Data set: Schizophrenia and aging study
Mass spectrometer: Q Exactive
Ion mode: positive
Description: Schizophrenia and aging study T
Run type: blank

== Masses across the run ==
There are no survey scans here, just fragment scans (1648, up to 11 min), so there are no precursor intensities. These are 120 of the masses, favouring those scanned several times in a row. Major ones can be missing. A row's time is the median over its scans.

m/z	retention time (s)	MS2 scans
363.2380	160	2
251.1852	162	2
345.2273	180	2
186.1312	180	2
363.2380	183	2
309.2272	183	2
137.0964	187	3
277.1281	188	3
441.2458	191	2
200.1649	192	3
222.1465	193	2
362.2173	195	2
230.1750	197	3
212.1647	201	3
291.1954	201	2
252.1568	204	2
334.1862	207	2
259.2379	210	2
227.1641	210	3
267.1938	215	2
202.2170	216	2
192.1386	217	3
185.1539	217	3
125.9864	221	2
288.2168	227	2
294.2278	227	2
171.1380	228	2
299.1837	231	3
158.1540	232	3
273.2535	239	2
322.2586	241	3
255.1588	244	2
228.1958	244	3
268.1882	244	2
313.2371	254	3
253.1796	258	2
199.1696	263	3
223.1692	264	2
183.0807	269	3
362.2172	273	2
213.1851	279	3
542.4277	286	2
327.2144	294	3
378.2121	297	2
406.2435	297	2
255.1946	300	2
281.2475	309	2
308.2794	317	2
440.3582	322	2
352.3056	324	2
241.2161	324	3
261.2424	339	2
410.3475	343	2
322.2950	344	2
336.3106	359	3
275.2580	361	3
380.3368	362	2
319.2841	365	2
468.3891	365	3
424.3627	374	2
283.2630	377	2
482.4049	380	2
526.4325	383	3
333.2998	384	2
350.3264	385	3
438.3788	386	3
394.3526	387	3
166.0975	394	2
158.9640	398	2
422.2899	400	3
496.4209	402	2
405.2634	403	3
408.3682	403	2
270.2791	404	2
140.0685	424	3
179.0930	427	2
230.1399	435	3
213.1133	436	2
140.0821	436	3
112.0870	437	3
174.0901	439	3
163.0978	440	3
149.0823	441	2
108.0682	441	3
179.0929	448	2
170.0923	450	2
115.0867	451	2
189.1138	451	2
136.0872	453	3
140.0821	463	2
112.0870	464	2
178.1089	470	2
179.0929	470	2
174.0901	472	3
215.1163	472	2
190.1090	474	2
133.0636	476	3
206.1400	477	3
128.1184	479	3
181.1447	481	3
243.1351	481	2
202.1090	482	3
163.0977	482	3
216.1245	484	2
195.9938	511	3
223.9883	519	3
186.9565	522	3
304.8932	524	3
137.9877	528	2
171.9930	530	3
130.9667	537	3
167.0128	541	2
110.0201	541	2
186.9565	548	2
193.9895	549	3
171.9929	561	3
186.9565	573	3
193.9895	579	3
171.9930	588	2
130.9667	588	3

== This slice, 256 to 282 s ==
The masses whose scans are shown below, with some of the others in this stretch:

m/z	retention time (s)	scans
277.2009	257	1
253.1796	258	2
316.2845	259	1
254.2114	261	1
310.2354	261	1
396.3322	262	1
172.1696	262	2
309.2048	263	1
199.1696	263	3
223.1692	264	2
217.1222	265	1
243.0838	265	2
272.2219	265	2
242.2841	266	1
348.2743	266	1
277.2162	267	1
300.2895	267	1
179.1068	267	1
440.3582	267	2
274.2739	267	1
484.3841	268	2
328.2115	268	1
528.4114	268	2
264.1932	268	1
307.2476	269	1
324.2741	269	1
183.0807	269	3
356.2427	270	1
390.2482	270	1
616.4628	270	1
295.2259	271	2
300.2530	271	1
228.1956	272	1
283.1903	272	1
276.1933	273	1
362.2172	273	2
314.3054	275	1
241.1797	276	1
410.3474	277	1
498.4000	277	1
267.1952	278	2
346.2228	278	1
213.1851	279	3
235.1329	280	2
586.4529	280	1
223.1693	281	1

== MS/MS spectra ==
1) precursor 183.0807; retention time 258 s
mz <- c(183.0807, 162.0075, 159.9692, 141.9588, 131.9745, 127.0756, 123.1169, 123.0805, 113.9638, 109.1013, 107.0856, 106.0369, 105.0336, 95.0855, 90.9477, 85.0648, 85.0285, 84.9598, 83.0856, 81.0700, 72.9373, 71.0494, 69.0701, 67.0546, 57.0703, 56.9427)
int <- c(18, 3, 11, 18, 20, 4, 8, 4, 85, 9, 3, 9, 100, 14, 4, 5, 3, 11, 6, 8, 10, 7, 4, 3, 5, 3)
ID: C13H10O, seen as [M+H]+; assigned to Benzophenone, O=C(c1ccccc1)c1ccccc1. Some main peaks are unassigned, so the spectrum may be mixed.

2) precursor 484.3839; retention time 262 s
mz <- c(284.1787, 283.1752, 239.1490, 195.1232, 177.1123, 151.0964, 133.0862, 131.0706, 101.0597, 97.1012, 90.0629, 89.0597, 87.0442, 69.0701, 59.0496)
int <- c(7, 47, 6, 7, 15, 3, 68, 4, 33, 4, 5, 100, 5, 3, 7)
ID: Ion C24H54NO8+, likely [M+NH4]+ of C24H50O8; structure open.
Possible structures for C24H50O8 [M+NH4]+ (probability):
OCCCCCCCCCCCCOCCOCCOCCOCCOCCOCCO 26%
CCCCCCCCCCC(O)COCCOCCOCCOCCOCCOCCO 6%
other 68%
Peak formulas, by exact mass:
283.1752 C12H27O7+
239.1490 C10H23O6+
195.1232 C8H19O5+
177.1123 C8H17O4+
133.0862 C6H13O3+
101.0597 C5H9O2+
89.0597 C4H9O2+
87.0442 C4H7O2+
59.0496 C3H7O+

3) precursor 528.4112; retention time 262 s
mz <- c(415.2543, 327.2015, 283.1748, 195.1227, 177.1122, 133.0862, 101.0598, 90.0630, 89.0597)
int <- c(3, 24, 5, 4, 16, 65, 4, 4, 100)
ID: Ion C26H58NO9+, likely [M+NH4]+ of C26H54O9; structure open.
Possible structures for C26H54O9 [M+NH4]+ (probability):
CCCCCCCCCCC(O)COCCOCCOCCOCCOCCOCCOCCO 15%
OCCCCCCCCCCCCOCCOCCOCCOCCOCCOCCOCCO (in silico) 5%
CCCCCCCCCCCC(O)OCCOCCOCCOCCOCCOCCOCCO (in silico) 3%
other 77%
Peak formulas, by exact mass:
327.2015 C14H31O8+
283.1748 C12H27O7+
195.1227 C8H19O5+
177.1122 C8H17O4+
133.0862 C6H13O3+
89.0597 C4H9O2+

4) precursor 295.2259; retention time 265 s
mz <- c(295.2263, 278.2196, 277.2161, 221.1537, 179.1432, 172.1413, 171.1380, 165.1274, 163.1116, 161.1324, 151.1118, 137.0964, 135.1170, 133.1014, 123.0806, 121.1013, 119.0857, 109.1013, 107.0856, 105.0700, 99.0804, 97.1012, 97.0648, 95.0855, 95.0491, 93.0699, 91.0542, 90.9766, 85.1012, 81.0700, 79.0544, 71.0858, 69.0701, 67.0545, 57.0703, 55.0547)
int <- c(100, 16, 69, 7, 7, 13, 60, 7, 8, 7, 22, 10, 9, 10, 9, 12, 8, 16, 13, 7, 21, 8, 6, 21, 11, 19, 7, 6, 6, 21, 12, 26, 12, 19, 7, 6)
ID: Composition C18H31O3+; not identified further.
Peak formulas, by exact mass:
295.2263 precursor
277.2161 C18H29O2+ (H2O lost)
221.1537 C14H21O2+ (C4H10O lost)
179.1432 C12H19O+
171.1380 C10H19O2+
165.1274 C11H17O+
163.1116 C11H15O+
161.1324 C12H17+
151.1118 C10H15O+
137.0964 C9H13O+
135.1170 C10H15+
133.1014 C10H13+
123.0806 C8H11O+
121.1013 C9H13+
119.0857 C9H11+
109.1013 C8H13+
107.0856 C8H11+
105.0700 C8H9+
99.0804 C6H11O+
97.1012 C7H13+
97.0648 C6H9O+
95.0855 C7H11+
95.0491 C6H7O+
93.0699 C7H9+
91.0542 C7H7+
85.1012 C6H13+
81.0700 C6H9+
79.0544 C6H7+
71.0858 C5H11+
69.0701 C5H9+
67.0545 C5H7+
57.0703 C4H9+
55.0547 C4H7+

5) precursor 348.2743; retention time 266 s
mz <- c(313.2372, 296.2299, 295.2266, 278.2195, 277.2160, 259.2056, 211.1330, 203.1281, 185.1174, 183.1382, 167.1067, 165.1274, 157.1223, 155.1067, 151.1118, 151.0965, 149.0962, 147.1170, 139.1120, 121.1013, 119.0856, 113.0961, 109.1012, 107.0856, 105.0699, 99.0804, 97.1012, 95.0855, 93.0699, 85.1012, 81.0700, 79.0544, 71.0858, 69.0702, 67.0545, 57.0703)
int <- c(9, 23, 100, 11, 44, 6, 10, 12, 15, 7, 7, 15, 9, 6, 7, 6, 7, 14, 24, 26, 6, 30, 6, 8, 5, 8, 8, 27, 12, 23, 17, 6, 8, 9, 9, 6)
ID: Tentatively the lipid FA 18:1;O3 (C18H34O5, [M+NH4]+).
Peak formulas, by exact mass:
313.2372 C18H33O4+ (H2O + NH3 lost)
295.2266 C18H31O3+ (2 H2O + NH3 lost)
277.2160 C18H29O2+
259.2056 C18H27O+
203.1281 C10H19O4+
185.1174 C10H17O3+
183.1382 C11H19O2+
167.1067 C10H15O2+
165.1274 C11H17O+
157.1223 C9H17O2+
155.1067 C9H15O2+
151.1118 C10H15O+
151.0965 C6H15O4+
149.0962 C10H13O+
147.1170 C11H15+
139.1120 C9H15O+
121.1013 C9H13+
119.0856 C9H11+
113.0961 C7H13O+
109.1012 C8H13+
107.0856 C8H11+
105.0699 C8H9+
99.0804 C6H11O+
97.1012 C7H13+
95.0855 C7H11+
93.0699 C7H9+
85.1012 C6H13+
81.0700 C6H9+
79.0544 C6H7+
71.0858 C5H11+
69.0702 C5H9+
67.0545 C5H7+
57.0703 C4H9+

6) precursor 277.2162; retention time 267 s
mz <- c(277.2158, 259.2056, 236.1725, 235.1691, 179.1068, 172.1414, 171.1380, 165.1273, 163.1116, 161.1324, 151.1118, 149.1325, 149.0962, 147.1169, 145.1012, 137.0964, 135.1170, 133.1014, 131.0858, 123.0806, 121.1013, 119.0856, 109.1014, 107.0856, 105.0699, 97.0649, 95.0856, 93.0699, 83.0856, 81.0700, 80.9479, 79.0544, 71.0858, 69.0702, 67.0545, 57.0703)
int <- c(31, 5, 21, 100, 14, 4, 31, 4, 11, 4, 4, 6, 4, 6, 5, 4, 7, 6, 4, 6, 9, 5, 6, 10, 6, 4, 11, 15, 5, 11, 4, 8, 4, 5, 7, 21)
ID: Composition C18H29O2+; not identified further.
Peak formulas, by exact mass:
277.2158 precursor
259.2056 C18H27O+ (H2O lost)
235.1691 C15H23O2+ (C3H6 lost)
179.1068 C11H15O2+ (C7H14 lost)
171.1380 C10H19O2+
165.1273 C11H17O+
163.1116 C11H15O+
161.1324 C12H17+
151.1118 C10H15O+
149.1325 C11H17+
147.1169 C11H15+
145.1012 C11H13+
137.0964 C9H13O+
135.1170 C10H15+
133.1014 C10H13+
131.0858 C10H11+
123.0806 C8H11O+
121.1013 C9H13+
119.0856 C9H11+
109.1014 C8H13+
107.0856 C8H11+
105.0699 C8H9+
95.0856 C7H11+
93.0699 C7H9+
83.0856 C6H11+
81.0700 C6H9+
79.0544 C6H7+
71.0858 C5H11+
69.0702 C5H9+
67.0545 C5H7+
57.0703 C4H9+

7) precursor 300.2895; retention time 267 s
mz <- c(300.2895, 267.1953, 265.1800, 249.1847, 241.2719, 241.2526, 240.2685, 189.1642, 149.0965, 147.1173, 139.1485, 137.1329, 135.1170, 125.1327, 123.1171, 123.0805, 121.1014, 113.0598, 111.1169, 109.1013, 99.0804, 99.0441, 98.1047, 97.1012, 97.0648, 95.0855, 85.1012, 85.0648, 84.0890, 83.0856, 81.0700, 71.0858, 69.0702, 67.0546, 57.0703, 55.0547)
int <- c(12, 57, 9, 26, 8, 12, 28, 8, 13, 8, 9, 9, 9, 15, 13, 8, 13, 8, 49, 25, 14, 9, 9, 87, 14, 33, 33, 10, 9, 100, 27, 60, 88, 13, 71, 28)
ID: Composition C18H38NO2+; not identified further.
Peak formulas, by exact mass:
300.2895 precursor
241.2526 C16H33O+ (C2H5NO lost)
240.2685 C16H34N+ (C2H4O2 lost)
147.1173 C11H15+
139.1485 C10H19+
137.1329 C10H17+
135.1170 C10H15+
125.1327 C9H17+
123.1171 C9H15+
123.0805 C8H11O+
121.1014 C9H13+
113.0598 C6H9O2+
111.1169 C8H15+
109.1013 C8H13+
99.0804 C6H11O+
99.0441 C5H7O2+
97.1012 C7H13+
97.0648 C6H9O+
95.0855 C7H11+
85.1012 C6H13+
85.0648 C5H9O+
83.0856 C6H11+
81.0700 C6H9+
71.0858 C5H11+
69.0702 C5H9+
67.0546 C5H7+
57.0703 C4H9+
55.0547 C4H7+

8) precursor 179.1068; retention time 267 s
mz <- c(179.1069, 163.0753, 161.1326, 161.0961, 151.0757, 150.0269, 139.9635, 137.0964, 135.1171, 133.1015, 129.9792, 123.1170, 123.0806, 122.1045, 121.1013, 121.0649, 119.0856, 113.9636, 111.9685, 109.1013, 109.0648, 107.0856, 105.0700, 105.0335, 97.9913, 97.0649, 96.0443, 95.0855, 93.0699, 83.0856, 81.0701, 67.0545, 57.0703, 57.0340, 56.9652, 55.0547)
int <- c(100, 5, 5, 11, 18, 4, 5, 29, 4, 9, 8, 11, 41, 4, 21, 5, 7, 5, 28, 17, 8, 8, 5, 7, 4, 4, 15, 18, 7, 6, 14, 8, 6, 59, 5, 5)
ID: Composition C11H15O2+; not identified further.
Peak formulas, by exact mass:
179.1069 precursor
163.0753 C10H11O2+ (CH4 lost)
161.0961 C11H13O+ (H2O lost)
151.0757 C9H11O2+ (C2H4 lost)
137.0964 C9H13O+ (C2H2O lost)
135.1171 C10H15+ (CO2 lost)
133.1015 C10H13+ (CH2O2 lost)
123.1170 C9H15+ (C2O2 lost)
123.0806 C8H11O+ (C3H4O lost)
121.1013 C9H13+ (C2H2O2 lost)
121.0649 C8H9O+ (C3H6O lost)
119.0856 C9H11+ (C2H4O2 lost)
109.1013 C8H13+ (C3H2O2 lost)
109.0648 C7H9O+ (C4H6O lost)
107.0856 C8H11+ (C3H4O2 lost)
105.0700 C8H9+ (C3H6O2 lost)
105.0335 C7H5O+ (C4H10O lost)
97.0649 C6H9O+ (C5H6O lost)
95.0855 C7H11+ (C4H4O2 lost)
93.0699 C7H9+ (C4H6O2 lost)
83.0856 C6H11+ (C5H4O2 lost)
81.0701 C6H9+ (C5H6O2 lost)
67.0545 C5H7+
57.0703 C4H9+
57.0340 C3H5O+
55.0547 C4H7+

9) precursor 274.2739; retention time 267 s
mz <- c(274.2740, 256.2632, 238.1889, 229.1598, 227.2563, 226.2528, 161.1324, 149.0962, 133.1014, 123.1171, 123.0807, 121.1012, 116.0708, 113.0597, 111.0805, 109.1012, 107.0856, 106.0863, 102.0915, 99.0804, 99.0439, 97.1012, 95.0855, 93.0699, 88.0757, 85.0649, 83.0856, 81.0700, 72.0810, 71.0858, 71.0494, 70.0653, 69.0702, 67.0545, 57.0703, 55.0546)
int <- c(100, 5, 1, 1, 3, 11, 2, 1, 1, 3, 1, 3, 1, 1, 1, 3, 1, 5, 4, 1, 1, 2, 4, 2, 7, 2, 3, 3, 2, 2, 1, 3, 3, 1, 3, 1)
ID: Composition C16H36NO2+; not identified further.
Peak formulas, by exact mass:
274.2740 precursor
256.2632 C16H34NO+ (H2O lost)
226.2528 C15H32N+ (CH4O2 lost)
123.1171 C9H15+
121.1012 C9H13+
111.0805 C7H11O+
109.1012 C8H13+
107.0856 C8H11+
99.0804 C6H11O+
97.1012 C7H13+
95.0855 C7H11+
93.0699 C7H9+
85.0649 C5H9O+
83.0856 C6H11+
81.0700 C6H9+
71.0858 C5H11+
71.0494 C4H7O+
69.0702 C5H9+
67.0545 C5H7+
57.0703 C4H9+
55.0546 C4H7+

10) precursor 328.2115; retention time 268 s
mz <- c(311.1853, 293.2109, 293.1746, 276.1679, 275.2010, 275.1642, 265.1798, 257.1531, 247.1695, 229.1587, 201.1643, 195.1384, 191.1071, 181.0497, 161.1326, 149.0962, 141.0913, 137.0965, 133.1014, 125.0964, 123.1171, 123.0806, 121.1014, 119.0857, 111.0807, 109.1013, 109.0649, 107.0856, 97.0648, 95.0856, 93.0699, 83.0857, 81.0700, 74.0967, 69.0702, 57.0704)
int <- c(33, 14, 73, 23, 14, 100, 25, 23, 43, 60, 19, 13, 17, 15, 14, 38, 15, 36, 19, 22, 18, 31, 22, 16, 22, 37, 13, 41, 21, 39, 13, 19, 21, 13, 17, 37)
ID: Composition C17H30NO5+; not identified further.
Peak formulas, by exact mass:
311.1853 C17H27O5+ (NH3 lost)
293.1746 C17H25O4+ (H2O + NH3 lost)
275.1642 C17H23O3+ (2 H2O + NH3 lost)
265.1798 C16H25O3+ (CH5NO2 lost)
257.1531 C17H21O2+
247.1695 C16H23O2+
229.1587 C16H21O+
201.1643 C15H21+
195.1384 C12H19O2+
161.1326 C12H17+
149.0962 C10H13O+
141.0913 C8H13O2+
137.0965 C9H13O+
133.1014 C10H13+
125.0964 C8H13O+
123.1171 C9H15+
123.0806 C8H11O+
121.1014 C9H13+
119.0857 C9H11+
111.0807 C7H11O+
109.1013 C8H13+
109.0649 C7H9O+
107.0856 C8H11+
97.0648 C6H9O+
95.0856 C7H11+
93.0699 C7H9+
83.0857 C6H11+
81.0700 C6H9+
69.0702 C5H9+
57.0704 C4H9+

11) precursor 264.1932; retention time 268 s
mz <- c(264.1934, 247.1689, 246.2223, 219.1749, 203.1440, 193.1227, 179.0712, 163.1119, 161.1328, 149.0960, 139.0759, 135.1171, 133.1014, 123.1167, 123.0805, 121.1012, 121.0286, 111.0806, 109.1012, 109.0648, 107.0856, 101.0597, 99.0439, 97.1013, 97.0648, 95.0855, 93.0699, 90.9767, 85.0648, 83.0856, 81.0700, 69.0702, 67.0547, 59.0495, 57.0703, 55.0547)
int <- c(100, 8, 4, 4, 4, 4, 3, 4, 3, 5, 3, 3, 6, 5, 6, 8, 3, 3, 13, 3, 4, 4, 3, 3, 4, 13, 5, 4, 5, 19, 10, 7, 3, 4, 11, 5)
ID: Composition C14H27NNaO2+; not identified further. Another ion of the same compound would help confirm this.
Peak formulas, by exact mass:
264.1934 precursor
163.1119 C11H15O+
161.1328 C12H17+
139.0759 C8H11O2+
135.1171 C10H15+
133.1014 C10H13+
123.1167 C9H15+
123.0805 C8H11O+
121.1012 C9H13+
111.0806 C7H11O+
109.1012 C8H13+
109.0648 C7H9O+
107.0856 C8H11+
101.0597 C5H9O2+
99.0439 C5H7O2+
97.1013 C7H13+
97.0648 C6H9O+
95.0855 C7H11+
93.0699 C7H9+
85.0648 C5H9O+
83.0856 C6H11+
81.0700 C6H9+
69.0702 C5H9+
67.0547 C5H7+
59.0495 C3H7O+
57.0703 C4H9+
55.0547 C4H7+

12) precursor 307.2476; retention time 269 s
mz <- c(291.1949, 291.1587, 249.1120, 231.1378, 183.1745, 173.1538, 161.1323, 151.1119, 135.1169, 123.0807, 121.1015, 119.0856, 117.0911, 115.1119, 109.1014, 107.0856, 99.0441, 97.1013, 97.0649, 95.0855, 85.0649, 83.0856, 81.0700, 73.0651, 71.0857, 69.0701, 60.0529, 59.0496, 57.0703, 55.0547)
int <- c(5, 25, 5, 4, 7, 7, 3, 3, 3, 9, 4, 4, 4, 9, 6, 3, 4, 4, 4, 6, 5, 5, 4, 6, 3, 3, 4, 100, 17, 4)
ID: Ranked ion formulas (unconfirmed): C16H35O5+ 0.62. The first would be C16H34O5 as [M+H]+. Assuming C16H35O5+: peaks explained: 173.1538 C10H21O2+, 123.0807 C8H11O+, 117.0911 C6H13O2+, 115.1119 C7H15O+, 109.1014 C8H13+, 95.0855 C7H11+, 85.0649 C5H9O+, 83.0856 C6H11+, 81.0700 C6H9+, 73.0651 C4H9O+, 59.0496 C3H7O+, 57.0703 C4H9+.

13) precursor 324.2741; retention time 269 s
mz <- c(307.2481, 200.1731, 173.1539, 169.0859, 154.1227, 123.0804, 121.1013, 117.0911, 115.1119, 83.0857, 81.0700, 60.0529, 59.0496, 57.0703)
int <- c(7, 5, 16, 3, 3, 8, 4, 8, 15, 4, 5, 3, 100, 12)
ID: Ion C16H38NO5+, likely [M+NH4]+ of C16H34O5; structure open. Likely class: Organooxygen compounds.
Peak formulas, by exact mass:
307.2481 C16H35O5+ (NH3 lost)
173.1539 C10H21O2+
123.0804 C8H11O+
121.1013 C9H13+
117.0911 C6H13O2+
115.1119 C7H15O+
81.0700 C6H9+
59.0496 C3H7O+
57.0703 C4H9+

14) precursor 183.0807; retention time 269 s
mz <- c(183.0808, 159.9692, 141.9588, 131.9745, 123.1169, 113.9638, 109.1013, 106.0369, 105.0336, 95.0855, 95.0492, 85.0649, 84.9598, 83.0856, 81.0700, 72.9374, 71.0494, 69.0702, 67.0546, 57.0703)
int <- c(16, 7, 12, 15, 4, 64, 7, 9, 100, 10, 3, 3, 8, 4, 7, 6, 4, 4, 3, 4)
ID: C13H10O, seen as [M+H]+; assigned to Benzophenone, O=C(c1ccccc1)c1ccccc1. Likely class: Benzene and substituted derivatives.
Possible structures for C13H10O [M+H]+ (probability):
Benzophenone, O=C(c1ccccc1)c1ccccc1 92%
other 8%
Peak formulas, by exact mass:
183.0808 precursor
105.0336 C7H5O+ benzoyl

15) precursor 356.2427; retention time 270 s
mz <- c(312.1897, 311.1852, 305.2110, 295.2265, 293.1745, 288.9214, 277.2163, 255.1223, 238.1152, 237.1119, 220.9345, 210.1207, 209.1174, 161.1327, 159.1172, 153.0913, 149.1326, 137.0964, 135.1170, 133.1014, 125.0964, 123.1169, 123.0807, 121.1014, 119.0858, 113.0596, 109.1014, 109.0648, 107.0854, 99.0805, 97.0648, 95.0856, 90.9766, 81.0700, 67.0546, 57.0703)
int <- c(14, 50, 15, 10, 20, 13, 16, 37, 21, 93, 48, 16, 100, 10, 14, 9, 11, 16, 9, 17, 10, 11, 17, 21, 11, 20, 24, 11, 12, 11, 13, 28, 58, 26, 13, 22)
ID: Ion formula probably C19H34NO5+.
Peak formulas, by exact mass:
311.1852 C17H27O5+ (C2H7N lost)
295.2265 C18H31O3+ (CH3NO2 lost)
293.1745 C17H25O4+
277.2163 C18H29O2+ (CH5NO3 lost)
255.1223 C13H19O5+
209.1174 C12H17O3+
161.1327 C12H17+
159.1172 C12H15+
153.0913 C9H13O2+
149.1326 C11H17+
137.0964 C9H13O+
135.1170 C10H15+
133.1014 C10H13+
125.0964 C8H13O+
123.1169 C9H15+
123.0807 C8H11O+
121.1014 C9H13+
119.0858 C9H11+
113.0596 C6H9O2+
109.1014 C8H13+
109.0648 C7H9O+
107.0854 C8H11+
99.0805 C6H11O+
97.0648 C6H9O+
95.0856 C7H11+
81.0700 C6H9+
67.0546 C5H7+
57.0703 C4H9+

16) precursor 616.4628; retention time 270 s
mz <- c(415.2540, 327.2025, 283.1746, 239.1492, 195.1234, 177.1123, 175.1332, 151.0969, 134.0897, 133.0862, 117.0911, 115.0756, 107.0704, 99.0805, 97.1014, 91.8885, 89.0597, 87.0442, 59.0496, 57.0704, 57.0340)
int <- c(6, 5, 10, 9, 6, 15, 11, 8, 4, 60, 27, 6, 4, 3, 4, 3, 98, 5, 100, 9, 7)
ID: Ion C30H66NO11+, likely [M+NH4]+ of C30H62O11; structure open.
Peak formulas, by exact mass:
415.2540 C18H39O10+
327.2025 C14H31O8+
283.1746 C12H27O7+
239.1492 C10H23O6+
195.1234 C8H19O5+
177.1123 C8H17O4+
175.1332 C9H19O3+
151.0969 C6H15O4+
133.0862 C6H13O3+
117.0911 C6H13O2+
115.0756 C6H11O2+
97.1014 C7H13+
89.0597 C4H9O2+
87.0442 C4H7O2+
59.0496 C3H7O+
57.0704 C4H9+
57.0340 C3H5O+

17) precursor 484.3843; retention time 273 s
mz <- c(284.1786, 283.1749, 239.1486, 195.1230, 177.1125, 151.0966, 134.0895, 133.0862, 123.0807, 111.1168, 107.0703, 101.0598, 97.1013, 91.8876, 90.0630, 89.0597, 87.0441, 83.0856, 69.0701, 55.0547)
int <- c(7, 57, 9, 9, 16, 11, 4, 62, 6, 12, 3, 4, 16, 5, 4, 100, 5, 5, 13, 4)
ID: Ion C24H54NO8+, likely [M+NH4]+ of C24H50O8; structure open.
Possible structures for C24H50O8 [M+NH4]+ (probability):
OCCCCCCCCCCCCOCCOCCOCCOCCOCCOCCO 26%
CCCCCCCCCCC(O)COCCOCCOCCOCCOCCOCCO 6%
other 68%
Peak formulas, by exact mass:
283.1749 C12H27O7+
239.1486 C10H23O6+
195.1230 C8H19O5+
177.1125 C8H17O4+
151.0966 C6H15O4+
133.0862 C6H13O3+
123.0807 C8H11O+
111.1168 C8H15+
97.1013 C7H13+
89.0597 C4H9O2+
87.0441 C4H7O2+
83.0856 C6H11+
69.0701 C5H9+
55.0547 C4H7+

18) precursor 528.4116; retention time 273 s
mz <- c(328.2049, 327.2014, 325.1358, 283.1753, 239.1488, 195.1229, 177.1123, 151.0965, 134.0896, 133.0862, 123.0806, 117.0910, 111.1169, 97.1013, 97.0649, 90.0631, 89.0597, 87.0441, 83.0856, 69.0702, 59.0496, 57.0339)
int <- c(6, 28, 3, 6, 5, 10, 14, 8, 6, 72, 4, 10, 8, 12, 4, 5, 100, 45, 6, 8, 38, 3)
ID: Ion C26H58NO9+, likely [M+NH4]+ of C26H54O9; structure open.
Possible structures for C26H54O9 [M+NH4]+ (probability):
CCCCCCCCCCC(O)COCCOCCOCCOCCOCCOCCOCCO 15%
OCCCCCCCCCCCCOCCOCCOCCOCCOCCOCCOCCO (in silico) 5%
CCCCCCCCCCCC(O)OCCOCCOCCOCCOCCOCCOCCO (in silico) 3%
other 77%
Peak formulas, by exact mass:
327.2014 C14H31O8+
283.1753 C12H27O7+
239.1488 C10H23O6+
195.1229 C8H19O5+
177.1123 C8H17O4+
151.0965 C6H15O4+
133.0862 C6H13O3+
123.0806 C8H11O+
117.0910 C6H13O2+
111.1169 C8H15+
97.1013 C7H13+
89.0597 C4H9O2+
87.0441 C4H7O2+
83.0856 C6H11+
69.0702 C5H9+
59.0496 C3H7O+

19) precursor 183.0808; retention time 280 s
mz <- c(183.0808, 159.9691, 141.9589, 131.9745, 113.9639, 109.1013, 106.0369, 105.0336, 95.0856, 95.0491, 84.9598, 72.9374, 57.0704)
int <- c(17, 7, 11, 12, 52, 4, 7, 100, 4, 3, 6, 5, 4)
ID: C13H10O, seen as [M+H]+; assigned to Benzophenone, O=C(c1ccccc1)c1ccccc1. Likely class: Benzene and substituted derivatives.
Possible structures for C13H10O [M+H]+ (probability):
Benzophenone, O=C(c1ccccc1)c1ccccc1 93%
other 7%
Peak formulas, by exact mass:
183.0808 precursor
105.0336 C7H5O+ benzoyl

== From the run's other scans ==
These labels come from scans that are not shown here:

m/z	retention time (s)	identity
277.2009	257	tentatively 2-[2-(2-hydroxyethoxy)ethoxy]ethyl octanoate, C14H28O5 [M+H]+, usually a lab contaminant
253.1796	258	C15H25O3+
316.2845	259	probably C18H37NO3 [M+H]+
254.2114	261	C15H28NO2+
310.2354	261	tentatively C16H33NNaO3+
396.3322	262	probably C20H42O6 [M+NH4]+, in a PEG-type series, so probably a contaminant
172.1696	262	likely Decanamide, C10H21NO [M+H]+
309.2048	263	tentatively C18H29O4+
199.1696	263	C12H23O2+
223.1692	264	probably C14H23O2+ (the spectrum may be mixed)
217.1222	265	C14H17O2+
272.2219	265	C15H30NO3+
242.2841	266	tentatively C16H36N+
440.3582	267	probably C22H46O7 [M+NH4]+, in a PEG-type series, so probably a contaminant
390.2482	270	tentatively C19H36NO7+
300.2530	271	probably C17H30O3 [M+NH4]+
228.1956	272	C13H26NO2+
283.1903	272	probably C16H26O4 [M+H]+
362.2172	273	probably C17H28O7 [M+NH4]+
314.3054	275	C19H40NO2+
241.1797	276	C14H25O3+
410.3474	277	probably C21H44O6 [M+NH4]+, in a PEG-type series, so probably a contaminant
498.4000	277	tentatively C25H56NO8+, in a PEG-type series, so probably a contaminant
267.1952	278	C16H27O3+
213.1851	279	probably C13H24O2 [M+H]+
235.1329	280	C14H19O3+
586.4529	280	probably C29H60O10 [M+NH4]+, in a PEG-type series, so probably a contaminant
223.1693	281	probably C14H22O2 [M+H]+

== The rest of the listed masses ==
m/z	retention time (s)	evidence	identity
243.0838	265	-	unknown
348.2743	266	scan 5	tentatively FA 18:1;O3, C18H34O5 [M+NH4]+
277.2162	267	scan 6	C18H29O2+
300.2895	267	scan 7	C18H38NO2+
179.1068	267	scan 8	C11H15O2+
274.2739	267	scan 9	C16H36NO2+
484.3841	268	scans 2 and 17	probably C24H50O8 [M+NH4]+, in a PEG-type series, so probably a contaminant
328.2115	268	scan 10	C17H30NO5+
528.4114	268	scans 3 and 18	probably C26H54O9 [M+NH4]+, in a PEG-type series, so probably a contaminant
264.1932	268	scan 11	probably C14H27NNaO2+
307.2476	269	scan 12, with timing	probably [M+H]+ of the molecule that gives 324.2741 (C16H34O5)
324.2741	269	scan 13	probably C16H34O5 [M+NH4]+
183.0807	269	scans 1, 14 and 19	likely Benzophenone, C13H10O [M+H]+ (the spectrum may be mixed), usually a lab contaminant
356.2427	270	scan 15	tentatively C19H34NO5+
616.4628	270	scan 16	probably C30H62O11 [M+NH4]+, in a PEG-type series, so probably a contaminant
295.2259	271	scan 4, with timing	probably [M+H-2H2O]+ of the molecule that gives 348.2743 (tentatively FA 18:1;O3)
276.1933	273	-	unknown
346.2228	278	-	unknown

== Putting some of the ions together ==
- At 266 s, 2 masses probably come from one molecule, tentatively FA 18:1;O3 (C18H34O5): 348.2743 [M+NH4]+ and 295.2259 [M+H-2H2O]+.
- At 269 s, 2 masses probably come from one molecule, C16H34O5: 324.2741 [M+NH4]+ and 307.2476 [M+H]+.